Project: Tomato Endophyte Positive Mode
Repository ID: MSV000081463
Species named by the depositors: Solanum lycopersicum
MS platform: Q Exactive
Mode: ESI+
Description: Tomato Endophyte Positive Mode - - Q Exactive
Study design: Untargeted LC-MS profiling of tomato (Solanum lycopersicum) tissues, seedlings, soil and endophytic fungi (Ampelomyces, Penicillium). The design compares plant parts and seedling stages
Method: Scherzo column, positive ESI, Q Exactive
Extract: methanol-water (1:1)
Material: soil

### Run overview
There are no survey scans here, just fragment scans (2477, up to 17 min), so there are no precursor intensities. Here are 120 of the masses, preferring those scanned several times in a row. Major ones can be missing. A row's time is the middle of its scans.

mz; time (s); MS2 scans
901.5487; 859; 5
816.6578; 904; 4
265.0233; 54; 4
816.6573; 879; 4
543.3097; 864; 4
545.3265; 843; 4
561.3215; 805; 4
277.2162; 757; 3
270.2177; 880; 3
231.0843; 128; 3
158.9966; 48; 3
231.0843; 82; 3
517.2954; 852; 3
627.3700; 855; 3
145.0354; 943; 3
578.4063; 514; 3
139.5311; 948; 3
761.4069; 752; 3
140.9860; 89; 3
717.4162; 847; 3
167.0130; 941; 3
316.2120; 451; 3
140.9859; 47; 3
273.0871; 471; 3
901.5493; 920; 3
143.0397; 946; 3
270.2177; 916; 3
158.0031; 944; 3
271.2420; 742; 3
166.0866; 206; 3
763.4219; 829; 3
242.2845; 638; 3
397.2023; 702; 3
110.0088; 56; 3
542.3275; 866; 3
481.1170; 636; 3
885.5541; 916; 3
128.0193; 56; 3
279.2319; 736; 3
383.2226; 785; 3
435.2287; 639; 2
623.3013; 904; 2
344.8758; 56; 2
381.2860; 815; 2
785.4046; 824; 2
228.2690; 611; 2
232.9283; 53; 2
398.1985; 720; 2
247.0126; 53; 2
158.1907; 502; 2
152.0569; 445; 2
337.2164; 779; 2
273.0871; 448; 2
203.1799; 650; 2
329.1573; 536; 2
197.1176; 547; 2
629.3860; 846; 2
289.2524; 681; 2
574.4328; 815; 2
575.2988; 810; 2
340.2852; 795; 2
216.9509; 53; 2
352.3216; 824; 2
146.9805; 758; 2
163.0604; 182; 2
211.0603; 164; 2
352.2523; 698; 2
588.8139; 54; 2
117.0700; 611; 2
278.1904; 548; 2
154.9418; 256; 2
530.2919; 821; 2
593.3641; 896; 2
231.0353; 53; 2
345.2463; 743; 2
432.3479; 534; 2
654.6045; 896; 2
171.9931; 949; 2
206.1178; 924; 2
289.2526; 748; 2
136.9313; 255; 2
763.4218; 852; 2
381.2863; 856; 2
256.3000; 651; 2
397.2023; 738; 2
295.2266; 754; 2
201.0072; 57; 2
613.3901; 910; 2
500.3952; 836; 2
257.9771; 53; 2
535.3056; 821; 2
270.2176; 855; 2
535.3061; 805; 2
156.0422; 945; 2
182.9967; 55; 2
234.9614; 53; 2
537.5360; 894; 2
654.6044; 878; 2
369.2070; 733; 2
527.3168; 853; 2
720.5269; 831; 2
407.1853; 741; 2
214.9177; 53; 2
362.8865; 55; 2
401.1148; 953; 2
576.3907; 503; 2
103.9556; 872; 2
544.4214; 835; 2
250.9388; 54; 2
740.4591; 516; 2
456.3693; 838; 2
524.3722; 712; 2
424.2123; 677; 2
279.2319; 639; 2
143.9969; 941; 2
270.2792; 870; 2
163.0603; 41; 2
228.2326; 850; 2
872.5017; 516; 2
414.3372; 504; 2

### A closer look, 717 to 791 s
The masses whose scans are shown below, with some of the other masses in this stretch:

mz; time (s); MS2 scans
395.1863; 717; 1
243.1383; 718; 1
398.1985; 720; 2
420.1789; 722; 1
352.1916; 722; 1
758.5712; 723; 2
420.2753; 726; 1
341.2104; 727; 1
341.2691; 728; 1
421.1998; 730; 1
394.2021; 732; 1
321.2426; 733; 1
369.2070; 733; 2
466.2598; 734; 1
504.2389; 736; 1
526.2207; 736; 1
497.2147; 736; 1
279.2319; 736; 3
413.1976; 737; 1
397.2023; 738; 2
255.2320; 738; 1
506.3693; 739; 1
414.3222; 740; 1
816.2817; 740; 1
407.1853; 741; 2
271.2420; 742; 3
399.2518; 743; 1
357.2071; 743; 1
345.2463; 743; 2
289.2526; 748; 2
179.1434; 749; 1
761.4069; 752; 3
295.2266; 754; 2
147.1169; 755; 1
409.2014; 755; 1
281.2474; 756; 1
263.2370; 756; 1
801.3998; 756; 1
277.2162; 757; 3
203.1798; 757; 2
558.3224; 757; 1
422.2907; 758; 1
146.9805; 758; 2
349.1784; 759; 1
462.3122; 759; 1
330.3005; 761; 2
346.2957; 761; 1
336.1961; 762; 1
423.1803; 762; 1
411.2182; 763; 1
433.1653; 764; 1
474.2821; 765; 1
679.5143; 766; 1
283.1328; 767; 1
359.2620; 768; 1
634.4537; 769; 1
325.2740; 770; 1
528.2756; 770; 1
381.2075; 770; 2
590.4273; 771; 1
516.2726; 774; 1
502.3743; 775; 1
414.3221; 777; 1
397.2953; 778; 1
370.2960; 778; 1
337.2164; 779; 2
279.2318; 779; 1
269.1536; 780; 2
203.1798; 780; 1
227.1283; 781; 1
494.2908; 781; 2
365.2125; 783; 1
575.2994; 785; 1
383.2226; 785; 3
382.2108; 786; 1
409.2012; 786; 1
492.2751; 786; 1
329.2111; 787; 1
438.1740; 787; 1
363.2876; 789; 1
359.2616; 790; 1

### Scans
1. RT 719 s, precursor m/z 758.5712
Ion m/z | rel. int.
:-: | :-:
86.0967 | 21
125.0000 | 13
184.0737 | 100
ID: Fragments are those of a phosphatidylcholine. Mass fits PC 34:2, C42H80NO8P, as [M+H]+.
Annotated peaks:
184.0737: C5H15NO4P+
125.0000: C2H6O4P+
86.0967: C5H12N+

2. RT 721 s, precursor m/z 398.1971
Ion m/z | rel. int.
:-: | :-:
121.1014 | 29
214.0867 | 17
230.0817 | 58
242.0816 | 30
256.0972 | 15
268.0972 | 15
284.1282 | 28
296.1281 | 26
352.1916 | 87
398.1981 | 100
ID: Ion formula probably C23H28NO5+. Confidence 0.69.
Annotated peaks:
398.1981: C23H28NO5+ precursor
352.1916: C22H26NO3+ (CH2O2 lost)
296.1281: C18H18NO3+
284.1282: C17H18NO3+
268.0972: C16H14NO3+
256.0972: C15H14NO3+
242.0816: C14H12NO3+
230.0817: C13H12NO3+
214.0867: C13H12NO2+
121.1014: C9H13+

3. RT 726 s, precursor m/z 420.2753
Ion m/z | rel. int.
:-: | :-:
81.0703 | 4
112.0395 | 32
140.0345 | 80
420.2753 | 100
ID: The ion is C24H38NO5+. Confidence 0.95.
Annotated peaks:
420.2753: C24H38NO5+ precursor
140.0345: C6H6NO3+
112.0395: C5H6NO2+
81.0703: C6H9+

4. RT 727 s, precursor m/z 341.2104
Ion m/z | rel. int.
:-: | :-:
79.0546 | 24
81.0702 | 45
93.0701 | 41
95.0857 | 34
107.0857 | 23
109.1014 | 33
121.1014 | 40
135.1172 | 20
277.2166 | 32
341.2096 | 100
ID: C20H30NaO3+; most likely C20H30O3 as [M+Na]+. No structure assigned. Confidence 0.76.
Annotated peaks:
341.2096: C20H30NaO3+ precursor
277.2166: C18H29O2+ (C2HNaO lost)
135.1172: C10H15+
121.1014: C9H13+
109.1014: C8H13+
107.0857: C8H11+
95.0857: C7H11+
93.0701: C7H9+
81.0702: C6H9+
79.0546: C6H7+

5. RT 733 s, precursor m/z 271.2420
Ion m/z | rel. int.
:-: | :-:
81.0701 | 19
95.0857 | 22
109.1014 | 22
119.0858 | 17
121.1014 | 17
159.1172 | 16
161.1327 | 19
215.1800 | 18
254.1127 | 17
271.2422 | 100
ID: The ion is C20H31+. Confidence 1.00.
Annotated peaks:
271.2422: C20H31+ precursor
215.1800: C16H23+ (C4H8 lost)
161.1327: C12H17+
159.1172: C12H15+
121.1014: C9H13+
119.0858: C9H11+
109.1014: C8H13+
95.0857: C7H11+
81.0701: C6H9+

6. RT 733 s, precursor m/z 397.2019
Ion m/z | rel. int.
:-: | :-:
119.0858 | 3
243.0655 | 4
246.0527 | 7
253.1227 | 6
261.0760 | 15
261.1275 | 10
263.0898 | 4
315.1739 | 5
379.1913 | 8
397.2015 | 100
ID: Precursor ion composition C24H29O5+; no structure assigned.
Annotated peaks:
397.2015: C24H29O5+ precursor
379.1913: C24H27O4+ (H2O lost)
315.1739: C23H23O+
261.1275: C19H17O+
261.0760: C14H13O5+
253.1227: C17H17O2+
246.0527: C13H10O5+•
243.0655: C14H11O4+
119.0858: C9H11+

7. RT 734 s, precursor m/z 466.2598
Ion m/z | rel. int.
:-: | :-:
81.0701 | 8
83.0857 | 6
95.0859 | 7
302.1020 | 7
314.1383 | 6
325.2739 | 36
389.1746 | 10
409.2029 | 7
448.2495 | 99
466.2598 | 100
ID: Ion formula probably C28H36NO5+. Confidence 0.78.
Annotated peaks:
466.2598: C28H36NO5+ precursor
448.2495: C28H34NO4+ (H2O lost)
409.2029: C25H29O5+ (C3H7N lost)
389.1746: C25H25O4+
314.1383: C18H20NO4+
302.1020: C16H16NO5+
95.0859: C7H11+
83.0857: C6H11+
81.0701: C6H9+

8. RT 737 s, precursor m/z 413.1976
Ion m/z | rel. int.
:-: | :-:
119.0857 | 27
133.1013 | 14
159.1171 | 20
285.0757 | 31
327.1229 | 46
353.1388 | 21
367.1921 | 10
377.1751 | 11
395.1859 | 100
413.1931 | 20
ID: Neutral losses: CH2O2 to 367.1921. Ranked ion formulas (unconfirmed): C24H29O6+ 0.87. Under C24H29O6+: assigned ions: 395.1859 C24H27O5+, 377.1751 C24H25O4+, 367.1921 C23H27O4+, 353.1388 C21H21O5+, 327.1229 C19H19O5+, 285.0757 C16H13O5+, 159.1171 C12H15+, 133.1013 C10H13+, 119.0857 C9H11+. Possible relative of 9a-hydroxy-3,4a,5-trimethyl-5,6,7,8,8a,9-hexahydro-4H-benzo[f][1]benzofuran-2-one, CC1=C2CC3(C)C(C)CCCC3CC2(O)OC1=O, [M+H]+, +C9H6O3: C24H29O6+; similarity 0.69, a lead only.

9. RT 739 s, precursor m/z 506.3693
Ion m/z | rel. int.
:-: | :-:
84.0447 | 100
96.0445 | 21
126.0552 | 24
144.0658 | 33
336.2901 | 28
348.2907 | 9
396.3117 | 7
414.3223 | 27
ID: C26H52NO8+; most likely C26H51NO8 as [M+H]+. No structure assigned. Confidence 0.91. Class: Organooxygen compounds.
Annotated peaks:
414.3223: C23H44NO5+ (C3H8O3 lost)
396.3117: C23H42NO4+
144.0658: C6H10NO3+
126.0552: C6H8NO2+
96.0445: C5H6NO+
84.0447: C4H6NO+

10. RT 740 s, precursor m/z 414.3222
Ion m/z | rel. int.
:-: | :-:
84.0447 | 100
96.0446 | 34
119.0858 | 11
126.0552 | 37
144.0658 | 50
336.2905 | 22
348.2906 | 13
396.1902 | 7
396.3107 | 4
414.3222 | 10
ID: The ion is C23H44NO5+. Confidence 1.00.
Annotated peaks:
414.3222: C23H44NO5+ precursor
396.3107: C23H42NO4+ (H2O lost)
348.2906: C22H38NO2+
336.2905: C21H38NO2+ (C2H6O3 lost)
144.0658: C6H10NO3+
126.0552: C6H8NO2+
119.0858: C9H11+
96.0446: C5H6NO+
84.0447: C4H6NO+

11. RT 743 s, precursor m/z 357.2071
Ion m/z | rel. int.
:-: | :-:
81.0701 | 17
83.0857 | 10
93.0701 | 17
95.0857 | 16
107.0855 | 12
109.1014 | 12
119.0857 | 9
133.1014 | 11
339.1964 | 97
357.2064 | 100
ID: Level 4: C22H29O4+.
Annotated peaks:
357.2064: C22H29O4+ precursor
339.1964: C22H27O3+ (H2O lost)
133.1014: C10H13+
119.0857: C9H11+
109.1014: C8H13+
107.0855: C8H11+
95.0857: C7H11+
93.0701: C7H9+
83.0857: C6H11+
81.0701: C6H9+

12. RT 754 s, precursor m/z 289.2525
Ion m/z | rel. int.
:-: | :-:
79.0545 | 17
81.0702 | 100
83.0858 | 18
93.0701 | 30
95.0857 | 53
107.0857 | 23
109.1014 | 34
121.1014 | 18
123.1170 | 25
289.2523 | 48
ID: The ion is C20H33O+. Confidence 1.00.
Annotated peaks:
289.2523: C20H33O+ precursor
123.1170: C9H15+
121.1014: C9H13+
109.1014: C8H13+
107.0857: C8H11+
95.0857: C7H11+
93.0701: C7H9+
83.0858: C6H11+
81.0702: C6H9+
79.0545: C6H7+

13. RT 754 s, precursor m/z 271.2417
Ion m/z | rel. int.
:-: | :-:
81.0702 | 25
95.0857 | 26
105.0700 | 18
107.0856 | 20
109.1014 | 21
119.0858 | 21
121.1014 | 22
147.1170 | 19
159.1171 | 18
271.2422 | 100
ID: The ion is C20H31+. Confidence 1.00.
Annotated peaks:
271.2422: C20H31+ precursor
159.1171: C12H15+
147.1170: C11H15+
121.1014: C9H13+
119.0858: C9H11+
109.1014: C8H13+
107.0856: C8H11+
105.0700: C8H9+
95.0857: C7H11+
81.0702: C6H9+

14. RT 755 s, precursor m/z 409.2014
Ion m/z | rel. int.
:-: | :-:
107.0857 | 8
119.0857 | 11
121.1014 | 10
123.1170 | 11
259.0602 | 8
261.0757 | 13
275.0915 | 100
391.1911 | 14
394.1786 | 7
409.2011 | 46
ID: The ion is C25H29O5+. Confidence 0.98.
Annotated peaks:
409.2011: C25H29O5+ precursor
391.1911: C25H27O4+ (H2O lost)
275.0915: C15H15O5+
261.0757: C14H13O5+
259.0602: C14H11O5+
123.1170: C9H15+
121.1014: C9H13+
119.0857: C9H11+
107.0857: C8H11+

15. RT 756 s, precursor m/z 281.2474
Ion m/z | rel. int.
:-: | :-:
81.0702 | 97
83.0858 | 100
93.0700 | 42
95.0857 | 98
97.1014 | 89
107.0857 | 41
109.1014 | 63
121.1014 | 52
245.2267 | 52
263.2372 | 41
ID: The ion is C18H33O2+. Confidence 1.00.
Annotated peaks:
263.2372: C18H31O+ (H2O lost)
245.2267: C18H29+ (2 H2O lost)
121.1014: C9H13+
109.1014: C8H13+
107.0857: C8H11+
97.1014: C7H13+
95.0857: C7H11+
93.0700: C7H9+
83.0858: C6H11+
81.0702: C6H9+

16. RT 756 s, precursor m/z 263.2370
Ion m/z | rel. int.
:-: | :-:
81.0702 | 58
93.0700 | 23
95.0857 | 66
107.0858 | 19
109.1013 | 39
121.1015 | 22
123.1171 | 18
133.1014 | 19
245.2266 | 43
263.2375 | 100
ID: The ion is C18H31O+. Confidence 1.00.
Annotated peaks:
263.2375: C18H31O+ precursor
245.2266: C18H29+ (H2O lost)
133.1014: C10H13+
123.1171: C9H15+
121.1015: C9H13+
109.1013: C8H13+
107.0858: C8H11+
95.0857: C7H11+
93.0700: C7H9+
81.0702: C6H9+

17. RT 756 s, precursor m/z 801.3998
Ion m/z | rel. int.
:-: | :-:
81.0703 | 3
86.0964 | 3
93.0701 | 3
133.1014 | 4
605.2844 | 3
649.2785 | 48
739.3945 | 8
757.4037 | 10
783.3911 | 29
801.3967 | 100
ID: Neutral losses: H2O to 783.3911. By mass alone: 133.1014 C10H13+, 93.0701 C7H9+, 86.0964 C5H12N+, 81.0703 C6H9+.

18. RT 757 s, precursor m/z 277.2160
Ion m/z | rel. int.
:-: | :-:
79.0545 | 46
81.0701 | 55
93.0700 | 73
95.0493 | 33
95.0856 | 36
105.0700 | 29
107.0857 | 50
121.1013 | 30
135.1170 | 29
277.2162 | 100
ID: The ion is C18H29O2+. Confidence 1.00.
Annotated peaks:
277.2162: C18H29O2+ precursor
135.1170: C10H15+
121.1013: C9H13+
107.0857: C8H11+
105.0700: C8H9+
95.0856: C7H11+
95.0493: C6H7O+
93.0700: C7H9+
81.0701: C6H9+
79.0545: C6H7+

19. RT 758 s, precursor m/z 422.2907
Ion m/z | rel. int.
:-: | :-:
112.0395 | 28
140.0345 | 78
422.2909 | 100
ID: C24H40NO5+; most likely C24H39NO5 as [M+H]+. No structure assigned. Confidence 0.87.
Annotated peaks:
422.2909: C24H40NO5+ precursor
140.0345: C6H6NO3+
112.0395: C5H6NO2+

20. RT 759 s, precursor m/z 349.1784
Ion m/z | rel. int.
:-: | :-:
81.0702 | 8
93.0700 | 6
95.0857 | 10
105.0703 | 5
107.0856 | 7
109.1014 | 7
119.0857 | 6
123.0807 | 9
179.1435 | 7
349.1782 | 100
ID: Formula only (level 4): C18H30O4, [M+K]+.
Annotated peaks:
349.1782: C18H30KO4+ precursor
179.1435: C12H19O+
123.0807: C8H11O+
119.0857: C9H11+
109.1014: C8H13+
107.0856: C8H11+
105.0703: C8H9+
95.0857: C7H11+
93.0700: C7H9+
81.0702: C6H9+

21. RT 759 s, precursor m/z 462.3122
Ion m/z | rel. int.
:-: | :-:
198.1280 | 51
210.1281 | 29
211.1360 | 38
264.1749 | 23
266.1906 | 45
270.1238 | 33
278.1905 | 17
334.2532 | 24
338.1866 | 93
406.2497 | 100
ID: Level 2: echinulin | C29H39N3O2 | [M+H]+ | C=CC(C)(C)c1[nH]c2c(CC=C(C)C)cc(CC=C(C)C)cc2c1CC1NC(=O)C(C)NC1=O.
Annotated peaks:
406.2497: C25H32N3O2+ (C4H8 lost)
338.1866: C20H24N3O2+
334.2532: C24H32N+
278.1905: C20H24N+
270.1238: C15H16N3O2+
266.1906: C19H24N+
264.1749: C19H22N+
211.1360: C15H17N+•
210.1281: C15H16N+
198.1280: C14H16N+

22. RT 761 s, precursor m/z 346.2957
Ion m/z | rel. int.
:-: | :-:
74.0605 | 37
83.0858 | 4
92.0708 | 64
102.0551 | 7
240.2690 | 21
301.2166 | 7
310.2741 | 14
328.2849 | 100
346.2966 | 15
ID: C19H40NO4+; most likely C19H39NO4 as [M+H]+. No structure assigned. Confidence 0.99. Class: Fatty Acyls.
Structure candidates for C19H39NO4 [M+H]+, most likely first:
CCCCCCCCCCCCCCC(O)C(=O)NC(CO)CO (in silico): 16%
none of these: 84%
Annotated peaks:
346.2966: C19H40NO4+ precursor
328.2849: C19H38NO3+ (H2O lost)
310.2741: C19H36NO2+ (2 H2O lost)
240.2690: C16H34N+
102.0551: C4H8NO2+
92.0708: C3H10NO2+
83.0858: C6H11+
74.0605: C3H8NO+

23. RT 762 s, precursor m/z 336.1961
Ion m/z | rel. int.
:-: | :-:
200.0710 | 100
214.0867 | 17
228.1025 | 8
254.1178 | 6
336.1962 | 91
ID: The ion is C22H26NO2+. Confidence 1.00.
Annotated peaks:
336.1962: C22H26NO2+ precursor
254.1178: C16H16NO2+ (C6H10 lost)
228.1025: C14H14NO2+
214.0867: C13H12NO2+
200.0710: C12H10NO2+

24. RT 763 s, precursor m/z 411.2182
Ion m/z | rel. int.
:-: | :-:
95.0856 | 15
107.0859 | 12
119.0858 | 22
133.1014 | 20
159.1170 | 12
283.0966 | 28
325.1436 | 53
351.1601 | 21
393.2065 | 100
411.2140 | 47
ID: Ion formula probably C25H31O5+. Confidence 0.80.
Annotated peaks:
411.2140: C25H31O5+ precursor
393.2065: C25H29O4+ (H2O lost)
351.1601: C22H23O4+ (C3H8O lost)
325.1436: C20H21O4+ (C5H10O lost)
283.0966: C17H15O4+
159.1170: C12H15+
133.1014: C10H13+
119.0858: C9H11+
107.0859: C8H11+
95.0856: C7H11+

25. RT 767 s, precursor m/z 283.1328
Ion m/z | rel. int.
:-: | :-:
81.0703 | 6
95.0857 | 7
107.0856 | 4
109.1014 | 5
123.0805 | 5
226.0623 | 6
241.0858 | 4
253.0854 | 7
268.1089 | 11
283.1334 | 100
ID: Ion formula probably C18H19O3+. Confidence 0.87.
Annotated peaks:
283.1334: C18H19O3+ precursor
268.1089: C17H16O3+•
253.0854: C16H13O3+ (C2H6 lost)
241.0858: C15H13O3+ (C3H6 lost)
226.0623: C14H10O3+•
123.0805: C8H11O+
109.1014: C8H13+
107.0856: C8H11+
95.0857: C7H11+
81.0703: C6H9+

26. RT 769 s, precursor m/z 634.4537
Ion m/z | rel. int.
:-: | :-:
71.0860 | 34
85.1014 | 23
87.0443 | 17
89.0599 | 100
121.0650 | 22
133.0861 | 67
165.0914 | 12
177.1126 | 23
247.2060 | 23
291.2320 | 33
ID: Nonoxynol-9, C33H60O10, [M+NH4]+, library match (level 2). SMILES CCCCCCCCCc1ccc(OCCOCCOCCOCCOCCOCCOCCOCCOCCO)cc1.
Annotated peaks:
291.2320: C19H31O2+ (piece *CCOCCOc1ccc(CCCCCCCCC)cc1)
247.2060: C17H27O+ (piece *CCOc1ccc(CCCCCCCCC)cc1)
177.1126: C8H17O4+ (piece *CCOCCOCCOCCO)
165.0914: C10H13O2+
133.0861: C6H13O3+ (piece *CCOCCOCCO)
121.0650: C8H9O+
89.0599: C4H9O2+ (piece *CCOCCO)
87.0443: C4H7O2+
85.1014: C6H13+ (piece *CCCCCC)
71.0860: C5H11+ (piece *CCCCC)

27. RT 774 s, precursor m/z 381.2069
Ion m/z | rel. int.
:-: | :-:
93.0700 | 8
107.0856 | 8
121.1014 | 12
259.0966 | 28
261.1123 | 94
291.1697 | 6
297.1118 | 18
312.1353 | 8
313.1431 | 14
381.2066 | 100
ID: Ion formula probably C24H29O4+. Confidence 0.64.
Annotated peaks:
381.2066: C24H29O4+ precursor
313.1431: C19H21O4+ (C5H8 lost)
297.1118: C18H17O4+ (C6H12 lost)
261.1123: C15H17O4+
259.0966: C15H15O4+
121.1014: C9H13+
107.0856: C8H11+
93.0700: C7H9+

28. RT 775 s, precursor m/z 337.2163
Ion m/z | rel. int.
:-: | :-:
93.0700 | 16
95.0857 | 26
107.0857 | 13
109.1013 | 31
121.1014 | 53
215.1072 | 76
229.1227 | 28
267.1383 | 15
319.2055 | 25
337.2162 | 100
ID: The ion is C23H29O2+. Confidence 0.98.
Annotated peaks:
337.2162: C23H29O2+ precursor
319.2055: C23H27O+ (H2O lost)
267.1383: C18H19O2+ (C5H10 lost)
229.1227: C15H17O2+
215.1072: C14H15O2+
121.1014: C9H13+
109.1013: C8H13+
107.0857: C8H11+
95.0857: C7H11+
93.0700: C7H9+

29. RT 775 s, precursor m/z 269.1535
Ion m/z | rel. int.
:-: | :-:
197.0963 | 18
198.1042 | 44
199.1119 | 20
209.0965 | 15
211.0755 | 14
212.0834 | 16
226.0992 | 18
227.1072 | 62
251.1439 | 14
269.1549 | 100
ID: The ion is C18H21O2+. Confidence 0.99.
Annotated peaks:
269.1549: C18H21O2+ precursor
251.1439: C18H19O+ (H2O lost)
227.1072: C15H15O2+ (C3H6 lost)
226.0992: C15H14O2+•
212.0834: C14H12O2+•
211.0755: C14H11O2+ (C4H10 lost)
209.0965: C15H13O+ (C3H8O lost)
199.1119: C14H15O+ (C4H6O lost)
198.1042: C14H14O+•
197.0963: C14H13O+ (C4H8O lost)

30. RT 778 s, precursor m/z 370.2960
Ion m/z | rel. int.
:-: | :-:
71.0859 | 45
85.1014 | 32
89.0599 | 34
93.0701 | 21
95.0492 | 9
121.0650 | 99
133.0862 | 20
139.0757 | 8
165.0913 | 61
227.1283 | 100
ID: C21H40NO4+; most likely C21H36O4 as [M+NH4]+. No structure assigned. Confidence 0.99.
Structure candidates for C21H36O4 [M+NH4]+, most likely first:
CCCCCCC(C)(C)c1ccc(OCCOCCOCCO)cc1: 29%
none of these: 71%
Annotated peaks:
227.1283: C12H19O4+
165.0913: C10H13O2+
139.0757: C8H11O2+
121.0650: C8H9O+
95.0492: C6H7O+
93.0701: C7H9+
85.1014: C6H13+
71.0859: C5H11+

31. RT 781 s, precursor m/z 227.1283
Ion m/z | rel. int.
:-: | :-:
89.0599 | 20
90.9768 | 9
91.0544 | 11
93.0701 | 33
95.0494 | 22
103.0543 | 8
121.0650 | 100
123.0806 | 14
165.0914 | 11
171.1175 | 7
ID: Tentatively 2-[2-(2-phenoxyethoxy)ethoxy]ethanol, OCCOCCOCCOc1ccccc1 (C12H18O4, [M+H]+). Confidence 0.55.
Structure candidates for C12H18O4 [M+H]+, most likely first:
2-[2-(2-phenoxyethoxy)ethoxy]ethanol, OCCOCCOCCOc1ccccc1: 55%
2-[1-(2-phenoxyethoxy)ethoxy]ethanol, CC(OCCO)OCCOc1ccccc1: 5%
none of these: 40%
Annotated peaks:
165.0914: C10H13O2+ (C2H6O2 lost)
123.0806: C8H11O+
121.0650: C8H9O+
103.0543: C8H7+
95.0494: C6H7O+
93.0701: C7H9+
91.0544: C7H7+
89.0599: C4H9O2+

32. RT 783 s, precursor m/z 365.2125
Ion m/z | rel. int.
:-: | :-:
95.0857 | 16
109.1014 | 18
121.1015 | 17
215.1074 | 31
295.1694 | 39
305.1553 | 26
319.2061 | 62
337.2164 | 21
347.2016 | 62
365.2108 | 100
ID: Ion formula probably C24H29O3+. Confidence 0.53.
Annotated peaks:
365.2108: C24H29O3+ precursor
347.2016: C24H27O2+ (H2O lost)
337.2164: C23H29O2+ (CO lost)
319.2061: C23H27O+ (CH2O2 lost)
305.1553: C21H21O2+ (C3H8O lost)
295.1694: C20H23O2+ (C4H6O lost)
215.1074: C14H15O2+
121.1015: C9H13+
109.1014: C8H13+
95.0857: C7H11+

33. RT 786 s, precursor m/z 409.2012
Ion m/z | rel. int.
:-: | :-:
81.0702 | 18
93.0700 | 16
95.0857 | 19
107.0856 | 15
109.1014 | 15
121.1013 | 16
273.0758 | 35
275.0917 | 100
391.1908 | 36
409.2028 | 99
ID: The ion is C25H29O5+. Confidence 1.00.
Annotated peaks:
409.2028: C25H29O5+ precursor
391.1908: C25H27O4+ (H2O lost)
275.0917: C15H15O5+
273.0758: C15H13O5+
121.1013: C9H13+
109.1014: C8H13+
107.0856: C8H11+
95.0857: C7H11+
93.0700: C7H9+
81.0702: C6H9+

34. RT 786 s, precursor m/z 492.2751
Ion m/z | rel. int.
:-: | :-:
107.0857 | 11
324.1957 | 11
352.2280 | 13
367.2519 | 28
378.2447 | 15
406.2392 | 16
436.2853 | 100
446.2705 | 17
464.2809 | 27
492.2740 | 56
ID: Ion formula probably C30H38NO5+. Confidence 0.54.
Annotated peaks:
492.2740: C30H38NO5+ precursor
464.2809: C29H38NO4+ (CO lost)
446.2705: C29H36NO3+ (CH2O2 lost)
436.2853: C28H38NO3+ (C2O2 lost)
406.2392: C26H32NO3+ (C4H6O2 lost)
378.2447: C25H32NO2+
367.2519: C24H33NO2+•
352.2280: C23H30NO2+
324.1957: C21H26NO2+
107.0857: C8H11+

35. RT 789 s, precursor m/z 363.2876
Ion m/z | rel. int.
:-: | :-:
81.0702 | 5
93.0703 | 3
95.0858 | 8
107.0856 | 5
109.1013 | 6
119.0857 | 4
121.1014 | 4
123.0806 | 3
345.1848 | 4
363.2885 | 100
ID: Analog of FA 20:3; mass difference +56.0262, +C3H4O. So [M+H]+ of C23H38O3. The scaffold is a hypothesis.
Annotated peaks:
363.2885: C23H39O3+ precursor
123.0806: C8H11O+
121.1014: C9H13+
119.0857: C9H11+
109.1013: C8H13+
107.0856: C8H11+
95.0858: C7H11+
93.0703: C7H9+
81.0702: C6H9+

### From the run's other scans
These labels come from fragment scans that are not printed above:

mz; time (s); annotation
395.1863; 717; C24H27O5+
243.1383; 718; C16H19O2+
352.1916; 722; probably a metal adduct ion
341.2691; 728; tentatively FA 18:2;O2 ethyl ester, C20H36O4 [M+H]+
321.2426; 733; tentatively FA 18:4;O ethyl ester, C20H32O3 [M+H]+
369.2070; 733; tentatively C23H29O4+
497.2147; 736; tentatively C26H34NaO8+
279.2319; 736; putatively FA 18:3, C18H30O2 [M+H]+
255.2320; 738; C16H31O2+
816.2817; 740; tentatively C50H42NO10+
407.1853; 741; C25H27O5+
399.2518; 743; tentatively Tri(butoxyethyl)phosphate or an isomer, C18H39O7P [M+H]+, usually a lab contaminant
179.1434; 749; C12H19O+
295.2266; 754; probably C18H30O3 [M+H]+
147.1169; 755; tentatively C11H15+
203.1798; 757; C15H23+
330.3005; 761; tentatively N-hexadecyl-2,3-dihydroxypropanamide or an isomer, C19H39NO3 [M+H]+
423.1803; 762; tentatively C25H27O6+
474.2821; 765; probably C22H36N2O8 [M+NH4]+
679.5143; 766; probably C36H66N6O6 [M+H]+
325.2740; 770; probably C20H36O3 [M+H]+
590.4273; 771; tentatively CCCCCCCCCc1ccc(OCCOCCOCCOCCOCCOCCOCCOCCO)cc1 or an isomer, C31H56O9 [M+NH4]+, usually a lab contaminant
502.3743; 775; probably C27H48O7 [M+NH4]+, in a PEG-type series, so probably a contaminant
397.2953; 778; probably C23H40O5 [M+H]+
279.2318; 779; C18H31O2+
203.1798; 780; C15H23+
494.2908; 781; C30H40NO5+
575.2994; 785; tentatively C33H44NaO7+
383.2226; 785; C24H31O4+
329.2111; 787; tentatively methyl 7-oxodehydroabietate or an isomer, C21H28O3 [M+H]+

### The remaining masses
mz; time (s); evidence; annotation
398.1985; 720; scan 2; tentatively C23H28NO5+
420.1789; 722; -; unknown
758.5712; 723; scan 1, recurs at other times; PC 34:2, C42H80NO8P [M+H]+ (perhaps background, or a peak's tail)
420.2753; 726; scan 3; C24H38NO5+
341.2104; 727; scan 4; probably C20H30O3 [M+Na]+
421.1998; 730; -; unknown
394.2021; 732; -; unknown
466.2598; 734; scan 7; tentatively C28H36NO5+
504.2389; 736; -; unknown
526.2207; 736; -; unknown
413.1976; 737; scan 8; unknown
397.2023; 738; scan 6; C24H29O5+
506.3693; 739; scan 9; probably C26H51NO8 [M+H]+
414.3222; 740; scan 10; C23H44NO5+
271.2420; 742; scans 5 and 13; C20H31+
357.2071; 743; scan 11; C22H29O4+
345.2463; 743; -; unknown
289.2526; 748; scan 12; C20H33O+
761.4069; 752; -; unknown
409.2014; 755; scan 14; C25H29O5+
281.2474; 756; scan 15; C18H33O2+
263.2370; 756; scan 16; C18H31O+
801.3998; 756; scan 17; unknown
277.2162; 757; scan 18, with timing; probably [M+H-H2O]+ of the molecule that gives 295.2266 (C18H30O3)
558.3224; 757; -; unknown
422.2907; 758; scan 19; probably C24H39NO5 [M+H]+
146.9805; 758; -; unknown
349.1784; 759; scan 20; probably C18H30O4 [M+K]+
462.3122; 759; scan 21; putatively echinulin, C29H39N3O2 [M+H]+
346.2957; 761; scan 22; probably C19H39NO4 [M+H]+
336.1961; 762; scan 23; C22H26NO2+
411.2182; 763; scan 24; tentatively C25H31O5+
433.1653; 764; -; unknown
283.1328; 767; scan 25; tentatively C18H19O3+
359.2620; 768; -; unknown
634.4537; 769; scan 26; putatively Nonoxynol-9, C33H60O10 [M+NH4]+, usually a lab contaminant
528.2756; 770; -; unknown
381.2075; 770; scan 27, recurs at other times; tentatively C24H29O4+ (perhaps background, or a peak's tail)
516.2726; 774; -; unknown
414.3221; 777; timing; probably [M+NH4]+ of the molecule that gives 397.2953 (C23H40O5)
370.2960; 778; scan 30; probably C21H36O4 [M+NH4]+, in a PEG-type series, so probably a contaminant
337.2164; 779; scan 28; C23H29O2+
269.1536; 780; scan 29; C18H21O2+
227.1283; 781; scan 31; tentatively 2-[2-(2-phenoxyethoxy)ethoxy]ethanol, C12H18O4 [M+H]+, usually a lab contaminant
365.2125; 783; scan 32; tentatively C24H29O3+
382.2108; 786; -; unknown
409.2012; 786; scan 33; C25H29O5+
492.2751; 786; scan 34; tentatively C30H38NO5+
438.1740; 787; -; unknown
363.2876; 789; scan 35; probably C23H38O3 [M+H]+
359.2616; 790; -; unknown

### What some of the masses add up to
- At 754 s, 2 masses probably come from one molecule, C18H30O3: 295.2266 [M+H]+ and 277.2162 [M+H-H2O]+.
- At 778 s, 2 masses probably come from one molecule, C23H40O5: 397.2953 [M+H]+ and 414.3221 [M+NH4]+.